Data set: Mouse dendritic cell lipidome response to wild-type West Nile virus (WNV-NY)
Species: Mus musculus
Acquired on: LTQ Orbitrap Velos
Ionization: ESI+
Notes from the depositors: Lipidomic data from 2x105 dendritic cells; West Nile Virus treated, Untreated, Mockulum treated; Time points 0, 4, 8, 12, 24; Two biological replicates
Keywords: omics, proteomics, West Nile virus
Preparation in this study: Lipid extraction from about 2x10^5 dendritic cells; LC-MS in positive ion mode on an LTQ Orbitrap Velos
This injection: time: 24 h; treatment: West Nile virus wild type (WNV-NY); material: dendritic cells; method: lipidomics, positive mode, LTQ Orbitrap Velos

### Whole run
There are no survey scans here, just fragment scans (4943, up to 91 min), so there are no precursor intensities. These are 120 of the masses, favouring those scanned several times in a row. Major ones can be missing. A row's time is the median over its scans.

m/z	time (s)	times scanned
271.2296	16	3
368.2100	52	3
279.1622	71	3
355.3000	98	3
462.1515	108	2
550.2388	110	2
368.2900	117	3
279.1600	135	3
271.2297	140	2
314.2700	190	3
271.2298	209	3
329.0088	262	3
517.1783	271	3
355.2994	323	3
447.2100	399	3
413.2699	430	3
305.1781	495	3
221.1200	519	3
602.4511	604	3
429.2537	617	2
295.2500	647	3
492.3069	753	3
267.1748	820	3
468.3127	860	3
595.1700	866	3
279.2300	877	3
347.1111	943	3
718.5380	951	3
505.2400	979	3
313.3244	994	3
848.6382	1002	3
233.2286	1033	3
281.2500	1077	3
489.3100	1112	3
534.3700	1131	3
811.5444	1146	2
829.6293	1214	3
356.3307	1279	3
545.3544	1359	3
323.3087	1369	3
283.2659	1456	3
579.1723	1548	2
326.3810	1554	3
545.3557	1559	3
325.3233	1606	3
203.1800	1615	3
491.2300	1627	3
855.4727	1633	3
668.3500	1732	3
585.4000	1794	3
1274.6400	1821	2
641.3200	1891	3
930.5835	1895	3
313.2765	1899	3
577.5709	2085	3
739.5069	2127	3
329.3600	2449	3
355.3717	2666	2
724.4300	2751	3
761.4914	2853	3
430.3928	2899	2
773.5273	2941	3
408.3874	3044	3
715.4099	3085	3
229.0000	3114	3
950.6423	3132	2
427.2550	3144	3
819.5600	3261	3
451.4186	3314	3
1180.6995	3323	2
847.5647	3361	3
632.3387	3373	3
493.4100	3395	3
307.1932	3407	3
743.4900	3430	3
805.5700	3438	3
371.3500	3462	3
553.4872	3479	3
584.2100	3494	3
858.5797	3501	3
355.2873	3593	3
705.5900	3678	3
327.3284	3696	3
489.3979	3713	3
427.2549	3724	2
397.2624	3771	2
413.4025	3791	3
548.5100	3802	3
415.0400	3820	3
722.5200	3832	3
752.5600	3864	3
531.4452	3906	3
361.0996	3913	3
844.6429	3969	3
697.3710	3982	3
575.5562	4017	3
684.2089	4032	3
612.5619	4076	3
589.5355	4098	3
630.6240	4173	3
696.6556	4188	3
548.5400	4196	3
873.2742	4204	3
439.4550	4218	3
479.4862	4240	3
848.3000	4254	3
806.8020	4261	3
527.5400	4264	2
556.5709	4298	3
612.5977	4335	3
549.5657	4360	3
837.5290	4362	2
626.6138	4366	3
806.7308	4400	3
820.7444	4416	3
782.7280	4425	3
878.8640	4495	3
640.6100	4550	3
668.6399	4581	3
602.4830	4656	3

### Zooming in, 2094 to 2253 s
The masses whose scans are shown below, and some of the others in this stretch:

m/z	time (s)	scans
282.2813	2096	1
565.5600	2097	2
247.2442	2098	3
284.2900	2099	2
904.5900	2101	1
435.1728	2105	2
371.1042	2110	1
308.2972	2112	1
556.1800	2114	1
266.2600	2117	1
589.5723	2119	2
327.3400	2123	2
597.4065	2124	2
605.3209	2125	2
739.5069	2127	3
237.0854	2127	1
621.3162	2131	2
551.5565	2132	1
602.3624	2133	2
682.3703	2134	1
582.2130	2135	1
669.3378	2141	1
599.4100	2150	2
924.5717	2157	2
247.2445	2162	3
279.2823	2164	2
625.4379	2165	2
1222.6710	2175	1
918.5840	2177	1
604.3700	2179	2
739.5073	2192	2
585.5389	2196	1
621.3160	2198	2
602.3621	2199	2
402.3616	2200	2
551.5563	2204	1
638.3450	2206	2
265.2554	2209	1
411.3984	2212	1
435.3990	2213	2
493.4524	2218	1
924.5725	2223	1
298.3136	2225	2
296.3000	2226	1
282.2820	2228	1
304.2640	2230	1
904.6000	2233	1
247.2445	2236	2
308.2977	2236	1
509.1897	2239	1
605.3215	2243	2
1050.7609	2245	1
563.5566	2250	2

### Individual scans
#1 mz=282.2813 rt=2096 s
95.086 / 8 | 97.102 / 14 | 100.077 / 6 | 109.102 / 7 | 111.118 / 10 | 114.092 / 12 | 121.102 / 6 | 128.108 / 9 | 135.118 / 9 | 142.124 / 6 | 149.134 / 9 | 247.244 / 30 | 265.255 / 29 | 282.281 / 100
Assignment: A weak lead: FA 18:1 amide, C18H35NO, [M+H]+.
Peak assignments:
  95.086 = C7H11+
  97.102 = C7H13+
  100.077 = C5H10NO+
  109.102 = C8H13+
  111.118 = C8H15+
  114.092 = C6H12NO+
  121.102 = C9H13+
  128.108 = C7H14NO+
  135.118 = C10H15+
  142.124 = C8H16NO+
  149.134 = C11H17+
  247.244 = C18H31+ (H2O + NH3 lost)
  265.255 = C18H33O+ (NH3 lost)
  282.281 = precursor

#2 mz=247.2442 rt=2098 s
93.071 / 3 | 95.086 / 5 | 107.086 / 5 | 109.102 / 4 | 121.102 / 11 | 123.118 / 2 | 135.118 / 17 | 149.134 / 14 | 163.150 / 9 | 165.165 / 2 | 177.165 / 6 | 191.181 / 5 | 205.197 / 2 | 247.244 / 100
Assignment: Ion formula C18H31+; adduct and structure open. Possibly formed in the source.
Peak assignments:
  93.071 = C7H9+
  95.086 = C7H11+
  107.086 = C8H11+
  109.102 = C8H13+
  121.102 = C9H13+
  123.118 = C9H15+
  135.118 = C10H15+
  149.134 = C11H17+ (C7H14 lost)
  163.150 = C12H19+ (C6H12 lost)
  165.165 = C12H21+ (C6H10 lost)
  177.165 = C13H21+ (C5H10 lost)
  191.181 = C14H23+ (C4H8 lost)
  205.197 = C15H25+ (C3H6 lost)
  247.244 = precursor

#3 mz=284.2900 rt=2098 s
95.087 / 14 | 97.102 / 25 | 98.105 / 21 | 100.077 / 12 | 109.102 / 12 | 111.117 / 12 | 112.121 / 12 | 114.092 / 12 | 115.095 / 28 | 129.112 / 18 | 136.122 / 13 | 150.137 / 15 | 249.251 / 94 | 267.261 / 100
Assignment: Formula: undetermined. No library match.

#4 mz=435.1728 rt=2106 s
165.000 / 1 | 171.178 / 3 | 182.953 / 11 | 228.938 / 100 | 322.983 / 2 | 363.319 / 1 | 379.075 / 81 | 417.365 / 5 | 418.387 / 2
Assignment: Best ion formula, uncertain: C19H33O7P2+. This scan alone may not settle the call. Some main peaks are unassigned, so the spectrum may be mixed.

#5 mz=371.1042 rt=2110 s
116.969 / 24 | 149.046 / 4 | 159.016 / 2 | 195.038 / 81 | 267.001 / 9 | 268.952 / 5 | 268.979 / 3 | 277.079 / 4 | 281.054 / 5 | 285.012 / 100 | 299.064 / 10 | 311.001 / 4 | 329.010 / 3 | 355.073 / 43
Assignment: Reads as siloxane background ion.

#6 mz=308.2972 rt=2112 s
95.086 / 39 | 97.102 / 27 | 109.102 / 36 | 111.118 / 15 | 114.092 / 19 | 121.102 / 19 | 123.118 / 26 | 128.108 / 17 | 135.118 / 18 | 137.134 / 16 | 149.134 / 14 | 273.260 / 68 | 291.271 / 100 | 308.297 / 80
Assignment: Likely the lipid FA 20:2 amide (C20H37NO, [M+H]+).
Peak assignments:
  95.086 = C7H11+
  97.102 = C7H13+
  109.102 = C8H13+
  111.118 = C8H15+
  114.092 = C6H12NO+
  121.102 = C9H13+
  123.118 = C9H15+
  128.108 = C7H14NO+
  135.118 = C10H15+
  137.134 = C10H17+
  149.134 = C11H17+
  273.260 = C20H33+ (H2O + NH3 lost)
  291.271 = C20H35O+ (NH3 lost)
  308.297 = precursor

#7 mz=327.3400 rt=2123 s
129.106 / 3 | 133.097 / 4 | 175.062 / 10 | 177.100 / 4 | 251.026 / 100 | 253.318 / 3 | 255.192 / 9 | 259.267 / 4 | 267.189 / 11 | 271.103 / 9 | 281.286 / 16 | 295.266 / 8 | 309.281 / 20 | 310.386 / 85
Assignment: Ion formula C20H43N2O+; adduct and structure open. This scan alone may not settle the call. Some main peaks are unassigned, so the spectrum may be mixed.

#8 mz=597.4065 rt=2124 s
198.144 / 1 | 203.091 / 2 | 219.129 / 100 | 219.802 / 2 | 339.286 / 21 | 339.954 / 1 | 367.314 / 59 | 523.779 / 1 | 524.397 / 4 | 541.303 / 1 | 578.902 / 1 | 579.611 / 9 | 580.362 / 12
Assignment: Best ion formula, uncertain: C34H53N4O5+. This ion alone may not settle the call. Some main peaks are unassigned, so the spectrum may be mixed.

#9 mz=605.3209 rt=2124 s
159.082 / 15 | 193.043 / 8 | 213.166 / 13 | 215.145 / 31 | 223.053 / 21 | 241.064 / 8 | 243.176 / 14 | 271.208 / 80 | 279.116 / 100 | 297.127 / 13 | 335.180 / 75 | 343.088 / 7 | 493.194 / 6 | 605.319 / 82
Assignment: Level 2: Bis (2,4-di-tert-butylphenyl) pentaerythritol diphosphite | C33H50O6P2 | [M+H]+ | CC(C)(C)c1cc(C(C)(C)C)ccc1OP1OCC2(CO1)COP(Oc1ccc(C(C)(C)C)cc1C(C)(C)C)OC2.
Peak assignments:
  159.082 = C11H11O+
  213.166 = C16H21+
  215.145 = C15H19O+
  223.053 = C11H12O3P+
  243.176 = C17H23O+
  271.208 = C19H27O+
  279.116 = C15H20O3P+
  335.180 = C19H28O3P+
  605.319 = precursor

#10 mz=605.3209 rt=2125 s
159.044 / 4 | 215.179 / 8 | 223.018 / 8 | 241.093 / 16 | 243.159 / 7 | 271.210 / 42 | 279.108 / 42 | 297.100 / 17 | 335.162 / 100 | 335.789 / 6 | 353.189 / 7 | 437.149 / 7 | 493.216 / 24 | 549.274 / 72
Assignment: Ion formula C33H51O6P2+; adduct and structure open. This scan alone may not settle the call.

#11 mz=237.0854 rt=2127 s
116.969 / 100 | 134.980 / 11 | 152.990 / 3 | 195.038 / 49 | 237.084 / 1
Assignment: Reads as calcium adduct ion (CaC8H21O3S+).

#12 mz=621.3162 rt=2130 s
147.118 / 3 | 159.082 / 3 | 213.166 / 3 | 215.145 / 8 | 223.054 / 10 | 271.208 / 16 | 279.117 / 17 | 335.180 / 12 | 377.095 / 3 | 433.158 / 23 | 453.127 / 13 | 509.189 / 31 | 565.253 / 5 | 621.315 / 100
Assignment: C33H51O7P2+; most likely C33H50O7P2 as [M+H]+. No structure assigned. Likely class: Benzene and substituted derivatives.
Peak assignments:
  147.118 = C11H15+
  159.082 = C11H11O+
  213.166 = C16H21+
  215.145 = C15H19O+
  223.054 = C11H12O3P+
  271.208 = C19H27O+
  279.117 = C15H20O3P+
  335.180 = C19H28O3P+
  377.095 = C15H23O7P2+
  433.158 = C19H31O7P2+
  453.127 = C21H27O7P2+
  509.189 = C25H35O7P2+
  565.253 = C29H43O7P2+ (C4H8 lost)
  621.315 = precursor

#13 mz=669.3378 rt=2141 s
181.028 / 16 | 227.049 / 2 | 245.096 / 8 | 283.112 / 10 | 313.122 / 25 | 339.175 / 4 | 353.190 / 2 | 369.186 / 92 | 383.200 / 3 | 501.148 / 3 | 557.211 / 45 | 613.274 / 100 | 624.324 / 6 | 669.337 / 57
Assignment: Mass differences fit C4H8 to 613.274. Tentative formulas, best first: C41H46N2NaO5+ 0.12. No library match.

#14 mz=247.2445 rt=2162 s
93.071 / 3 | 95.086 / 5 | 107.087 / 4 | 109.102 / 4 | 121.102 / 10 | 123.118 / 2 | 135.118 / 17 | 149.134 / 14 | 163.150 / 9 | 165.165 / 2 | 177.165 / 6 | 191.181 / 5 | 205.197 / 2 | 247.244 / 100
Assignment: Ion formula C18H31+; adduct and structure open.
Peak assignments:
  93.071 = C7H9+
  95.086 = C7H11+
  107.087 = C8H11+
  109.102 = C8H13+
  121.102 = C9H13+
  123.118 = C9H15+
  135.118 = C10H15+
  149.134 = C11H17+ (C7H14 lost)
  163.150 = C12H19+ (C6H12 lost)
  165.165 = C12H21+ (C6H10 lost)
  177.165 = C13H21+ (C5H10 lost)
  191.181 = C14H23+ (C4H8 lost)
  205.197 = C15H25+ (C3H6 lost)
  247.244 = precursor

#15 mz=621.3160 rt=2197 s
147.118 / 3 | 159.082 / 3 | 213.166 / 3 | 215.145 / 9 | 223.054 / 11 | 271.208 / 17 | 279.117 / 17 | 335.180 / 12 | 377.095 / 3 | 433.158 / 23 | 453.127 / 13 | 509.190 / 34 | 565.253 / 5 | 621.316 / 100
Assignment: C33H51O7P2+; most likely C33H50O7P2 as [M+H]+. No structure assigned. Likely class: Benzene and substituted derivatives.
Peak assignments:
  147.118 = C11H15+
  159.082 = C11H11O+
  213.166 = C16H21+
  215.145 = C15H19O+
  223.054 = C11H12O3P+
  271.208 = C19H27O+
  279.117 = C15H20O3P+
  335.180 = C19H28O3P+
  377.095 = C15H23O7P2+
  433.158 = C19H31O7P2+
  453.127 = C21H27O7P2+
  509.190 = C25H35O7P2+
  565.253 = C29H43O7P2+ (C4H8 lost)
  621.316 = precursor

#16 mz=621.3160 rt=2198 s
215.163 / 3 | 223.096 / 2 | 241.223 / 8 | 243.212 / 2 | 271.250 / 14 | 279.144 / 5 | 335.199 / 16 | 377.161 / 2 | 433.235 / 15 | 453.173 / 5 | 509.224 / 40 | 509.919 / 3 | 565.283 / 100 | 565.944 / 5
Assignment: Ion formula C33H51O7P2+; adduct and structure open. This scan alone may not settle the call.

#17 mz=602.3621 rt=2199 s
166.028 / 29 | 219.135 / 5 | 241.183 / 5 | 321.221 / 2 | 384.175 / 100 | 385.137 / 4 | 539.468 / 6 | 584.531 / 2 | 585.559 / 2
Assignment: Ion formula C34H49N3NaO5+; adduct and structure open. This scan alone may not settle the call.

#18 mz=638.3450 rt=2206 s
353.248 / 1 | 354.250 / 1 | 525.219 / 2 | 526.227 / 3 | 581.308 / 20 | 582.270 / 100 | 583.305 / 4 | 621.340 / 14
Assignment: Formula: undetermined. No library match.

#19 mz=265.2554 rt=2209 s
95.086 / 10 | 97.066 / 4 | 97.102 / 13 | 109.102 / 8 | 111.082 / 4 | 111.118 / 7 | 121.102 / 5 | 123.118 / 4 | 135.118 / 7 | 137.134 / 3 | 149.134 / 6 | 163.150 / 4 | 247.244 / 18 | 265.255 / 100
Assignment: Ion formula C18H33O+; adduct and structure open. Likely class: Fatty Acyls.
Peak assignments:
  95.086 = C7H11+
  97.066 = C6H9O+
  97.102 = C7H13+
  109.102 = C8H13+
  111.082 = C7H11O+
  111.118 = C8H15+
  121.102 = C9H13+
  123.118 = C9H15+
  135.118 = C10H15+
  137.134 = C10H17+
  149.134 = C11H17+
  163.150 = C12H19+
  247.244 = C18H31+ (H2O lost)
  265.255 = precursor

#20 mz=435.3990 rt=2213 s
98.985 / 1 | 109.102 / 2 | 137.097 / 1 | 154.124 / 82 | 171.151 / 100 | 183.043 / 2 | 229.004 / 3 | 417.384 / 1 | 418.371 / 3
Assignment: Ion formula C27H51N2O2+; adduct and structure open.
Peak assignments:
  154.124 = C9H16NO+
  171.151 = C9H19N2O+

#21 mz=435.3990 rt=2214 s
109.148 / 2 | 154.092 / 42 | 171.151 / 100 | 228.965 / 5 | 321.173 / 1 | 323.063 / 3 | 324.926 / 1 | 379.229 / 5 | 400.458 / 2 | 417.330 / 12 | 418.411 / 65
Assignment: Best ion formula, uncertain: C27H51N2O2+. Some main peaks are unassigned, so the spectrum may be mixed.

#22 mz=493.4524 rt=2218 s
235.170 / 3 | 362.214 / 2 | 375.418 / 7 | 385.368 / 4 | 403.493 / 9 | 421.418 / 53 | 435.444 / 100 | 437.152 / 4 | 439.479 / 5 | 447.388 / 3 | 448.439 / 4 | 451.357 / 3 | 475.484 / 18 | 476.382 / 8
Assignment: Tentative formulas, best first: C29H57N4O2+ 0.11. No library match.

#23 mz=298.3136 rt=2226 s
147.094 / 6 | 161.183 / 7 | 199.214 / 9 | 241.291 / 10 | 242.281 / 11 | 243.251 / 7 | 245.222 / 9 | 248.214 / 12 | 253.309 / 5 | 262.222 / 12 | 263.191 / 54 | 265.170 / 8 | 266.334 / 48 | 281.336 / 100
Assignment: Best ion formula, uncertain: C19H40NO+.

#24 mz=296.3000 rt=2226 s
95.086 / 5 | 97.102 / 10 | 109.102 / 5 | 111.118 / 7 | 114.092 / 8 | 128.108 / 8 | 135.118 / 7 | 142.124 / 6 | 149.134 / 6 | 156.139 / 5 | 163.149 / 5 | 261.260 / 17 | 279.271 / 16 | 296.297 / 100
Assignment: Low-mass fragments fit 95.086 C7H11+. Formula: undetermined. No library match.

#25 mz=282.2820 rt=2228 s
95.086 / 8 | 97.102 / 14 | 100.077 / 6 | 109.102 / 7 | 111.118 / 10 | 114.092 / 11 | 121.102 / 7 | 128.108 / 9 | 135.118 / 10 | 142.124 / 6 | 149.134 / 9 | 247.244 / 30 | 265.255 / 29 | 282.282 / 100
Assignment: A weak lead: FA 18:1 amide, C18H35NO, [M+H]+.
Peak assignments:
  95.086 = C7H11+
  97.102 = C7H13+
  100.077 = C5H10NO+
  109.102 = C8H13+
  111.118 = C8H15+
  114.092 = C6H12NO+
  121.102 = C9H13+
  128.108 = C7H14NO+
  135.118 = C10H15+
  142.124 = C8H16NO+
  149.134 = C11H17+
  247.244 = C18H31+ (H2O + NH3 lost)
  265.255 = C18H33O+ (NH3 lost)
  282.282 = precursor

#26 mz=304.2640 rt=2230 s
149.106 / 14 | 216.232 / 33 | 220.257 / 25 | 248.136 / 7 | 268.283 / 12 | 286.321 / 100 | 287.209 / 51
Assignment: Ion formula C18H35NNaO+; adduct and structure open. This ion alone may not settle the call.

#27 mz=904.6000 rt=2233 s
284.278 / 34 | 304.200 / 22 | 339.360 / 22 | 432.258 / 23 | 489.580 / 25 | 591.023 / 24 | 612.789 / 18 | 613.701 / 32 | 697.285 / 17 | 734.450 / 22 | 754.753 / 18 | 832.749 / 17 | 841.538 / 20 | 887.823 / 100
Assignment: Best ion formula, uncertain: C47H87NO13P+. Some main peaks are unassigned, so the spectrum may be mixed.

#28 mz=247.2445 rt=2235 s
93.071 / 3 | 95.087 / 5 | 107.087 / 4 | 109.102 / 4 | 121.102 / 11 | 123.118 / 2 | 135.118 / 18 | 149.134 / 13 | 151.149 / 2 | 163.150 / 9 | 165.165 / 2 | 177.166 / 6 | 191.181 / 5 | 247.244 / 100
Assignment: Ion formula C18H31+; adduct and structure open.
Peak assignments:
  93.071 = C7H9+
  95.087 = C7H11+
  107.087 = C8H11+
  109.102 = C8H13+
  121.102 = C9H13+
  123.118 = C9H15+
  135.118 = C10H15+
  149.134 = C11H17+ (C7H14 lost)
  151.149 = C11H19+ (C7H12 lost)
  163.150 = C12H19+ (C6H12 lost)
  165.165 = C12H21+ (C6H10 lost)
  177.166 = C13H21+ (C5H10 lost)
  191.181 = C14H23+ (C4H8 lost)
  247.244 = precursor

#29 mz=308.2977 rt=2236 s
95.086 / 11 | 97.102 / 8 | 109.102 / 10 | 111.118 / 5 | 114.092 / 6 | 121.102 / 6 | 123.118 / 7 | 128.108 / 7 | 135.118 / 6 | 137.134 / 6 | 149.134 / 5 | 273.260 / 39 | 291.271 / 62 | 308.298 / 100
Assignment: Likely the lipid FA 20:2 amide (C20H37NO, [M+H]+).
Peak assignments:
  95.086 = C7H11+
  97.102 = C7H13+
  109.102 = C8H13+
  111.118 = C8H15+
  114.092 = C6H12NO+
  121.102 = C9H13+
  123.118 = C9H15+
  128.108 = C7H14NO+
  135.118 = C10H15+
  137.134 = C10H17+
  149.134 = C11H17+
  273.260 = C20H33+ (H2O + NH3 lost)
  291.271 = C20H35O+ (NH3 lost)
  308.298 = precursor

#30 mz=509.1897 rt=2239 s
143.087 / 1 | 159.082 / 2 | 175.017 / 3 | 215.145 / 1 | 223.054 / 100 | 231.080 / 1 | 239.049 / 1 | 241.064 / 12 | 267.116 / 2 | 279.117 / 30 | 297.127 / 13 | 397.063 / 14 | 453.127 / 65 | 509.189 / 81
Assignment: Reads as metal adduct ion.

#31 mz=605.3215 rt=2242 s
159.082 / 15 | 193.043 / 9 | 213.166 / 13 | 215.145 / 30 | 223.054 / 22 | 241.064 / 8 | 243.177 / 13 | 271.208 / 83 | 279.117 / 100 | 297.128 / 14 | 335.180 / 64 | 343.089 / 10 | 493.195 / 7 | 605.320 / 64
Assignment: Bis (2,4-di-tert-butylphenyl) pentaerythritol diphosphite, C33H50O6P2, [M+H]+, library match (level 2). SMILES CC(C)(C)c1ccc(OP2OCC3(CO2)COP(Oc2ccc(C(C)(C)C)cc2C(C)(C)C)OC3)c(C(C)(C)C)c1.
Peak assignments:
  159.082 = C11H11O+
  213.166 = C16H21+
  215.145 = C15H19O+
  223.054 = C11H12O3P+
  243.177 = C17H23O+
  271.208 = C19H27O+
  279.117 = C15H20O3P+
  335.180 = C19H28O3P+
  605.320 = precursor

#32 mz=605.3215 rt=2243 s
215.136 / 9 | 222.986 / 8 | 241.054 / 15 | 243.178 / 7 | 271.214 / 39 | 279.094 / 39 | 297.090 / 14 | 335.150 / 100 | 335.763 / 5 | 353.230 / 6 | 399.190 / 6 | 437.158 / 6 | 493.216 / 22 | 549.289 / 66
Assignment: Ion formula C33H51O6P2+; adduct and structure open. This scan alone may not settle the call.

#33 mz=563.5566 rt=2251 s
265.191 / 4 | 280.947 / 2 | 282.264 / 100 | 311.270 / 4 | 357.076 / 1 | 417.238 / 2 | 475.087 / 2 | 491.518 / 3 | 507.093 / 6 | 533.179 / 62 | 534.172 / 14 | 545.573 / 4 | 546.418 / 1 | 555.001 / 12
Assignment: Best ion formula, uncertain: C36H71N2O2+. This ion alone may not settle the call.

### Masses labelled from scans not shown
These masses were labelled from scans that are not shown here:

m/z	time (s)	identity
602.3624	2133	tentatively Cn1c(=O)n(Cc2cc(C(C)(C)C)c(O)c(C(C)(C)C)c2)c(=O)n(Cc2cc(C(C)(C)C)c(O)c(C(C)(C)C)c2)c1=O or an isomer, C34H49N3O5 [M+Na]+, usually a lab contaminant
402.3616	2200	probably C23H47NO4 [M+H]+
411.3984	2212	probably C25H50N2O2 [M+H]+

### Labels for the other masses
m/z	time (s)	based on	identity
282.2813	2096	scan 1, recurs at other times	tentatively FA 18:1 amide, C18H35NO [M+H]+, usually a lab contaminant (perhaps background, or a peak's tail)
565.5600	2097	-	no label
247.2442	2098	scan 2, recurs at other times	C18H31+ (perhaps background, or a peak's tail)
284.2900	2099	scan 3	no label
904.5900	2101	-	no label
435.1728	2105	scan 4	tentatively C19H33O7P2+ (the spectrum may be mixed)
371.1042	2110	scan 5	probably a siloxane background ion
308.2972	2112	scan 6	likely FA 20:2 amide, C20H37NO [M+H]+
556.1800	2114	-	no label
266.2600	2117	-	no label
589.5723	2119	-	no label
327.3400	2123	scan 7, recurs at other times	probably C20H43N2O+ (the spectrum may be mixed) (perhaps background, or a peak's tail)
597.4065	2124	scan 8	tentatively C34H53N4O5+ (the spectrum may be mixed)
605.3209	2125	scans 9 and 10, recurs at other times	putatively Bis (2,4-di-tert-butylphenyl) pentaerythritol diphosphite, C33H50O6P2 [M+H]+, usually a lab contaminant (perhaps background, or a peak's tail)
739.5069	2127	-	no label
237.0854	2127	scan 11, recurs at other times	probably a calcium adduct ion (perhaps background, or a peak's tail)
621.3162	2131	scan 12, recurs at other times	probably C33H50O7P2 [M+H]+ (perhaps background, or a peak's tail)
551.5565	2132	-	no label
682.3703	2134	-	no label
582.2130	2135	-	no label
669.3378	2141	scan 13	no label
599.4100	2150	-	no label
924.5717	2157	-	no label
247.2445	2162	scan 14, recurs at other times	C18H31+ (perhaps background, or a peak's tail)
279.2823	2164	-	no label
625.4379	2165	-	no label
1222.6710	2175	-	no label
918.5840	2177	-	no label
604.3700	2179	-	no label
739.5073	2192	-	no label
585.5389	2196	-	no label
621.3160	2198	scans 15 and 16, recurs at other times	probably C33H50O7P2 [M+H]+ (perhaps background, or a peak's tail)
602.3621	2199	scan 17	probably C34H49N3NaO5+
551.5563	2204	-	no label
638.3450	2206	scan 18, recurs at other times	no label (perhaps background, or a peak's tail)
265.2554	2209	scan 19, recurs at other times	C18H33O+ (perhaps background, or a peak's tail)
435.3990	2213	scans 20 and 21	C27H51N2O2+
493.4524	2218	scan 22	no label
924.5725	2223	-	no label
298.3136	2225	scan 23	tentatively C19H40NO+
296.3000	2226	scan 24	no label
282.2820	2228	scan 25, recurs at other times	tentatively FA 18:1 amide, C18H35NO [M+H]+, usually a lab contaminant (perhaps background, or a peak's tail)
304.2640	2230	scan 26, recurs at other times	probably C18H35NNaO+ (perhaps background, or a peak's tail)
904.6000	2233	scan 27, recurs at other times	tentatively C47H87NO13P+ (the spectrum may be mixed) (perhaps background, or a peak's tail)
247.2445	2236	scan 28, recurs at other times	C18H31+ (perhaps background, or a peak's tail)
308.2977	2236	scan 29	likely FA 20:2 amide, C20H37NO [M+H]+
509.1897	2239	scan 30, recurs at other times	probably a metal adduct ion (perhaps background, or a peak's tail)
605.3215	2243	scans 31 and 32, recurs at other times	putatively Bis (2,4-di-tert-butylphenyl) pentaerythritol diphosphite, C33H50O6P2 [M+H]+, usually a lab contaminant (perhaps background, or a peak's tail)
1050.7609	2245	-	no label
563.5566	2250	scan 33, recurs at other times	tentatively C36H71N2O2+ (perhaps background, or a peak's tail)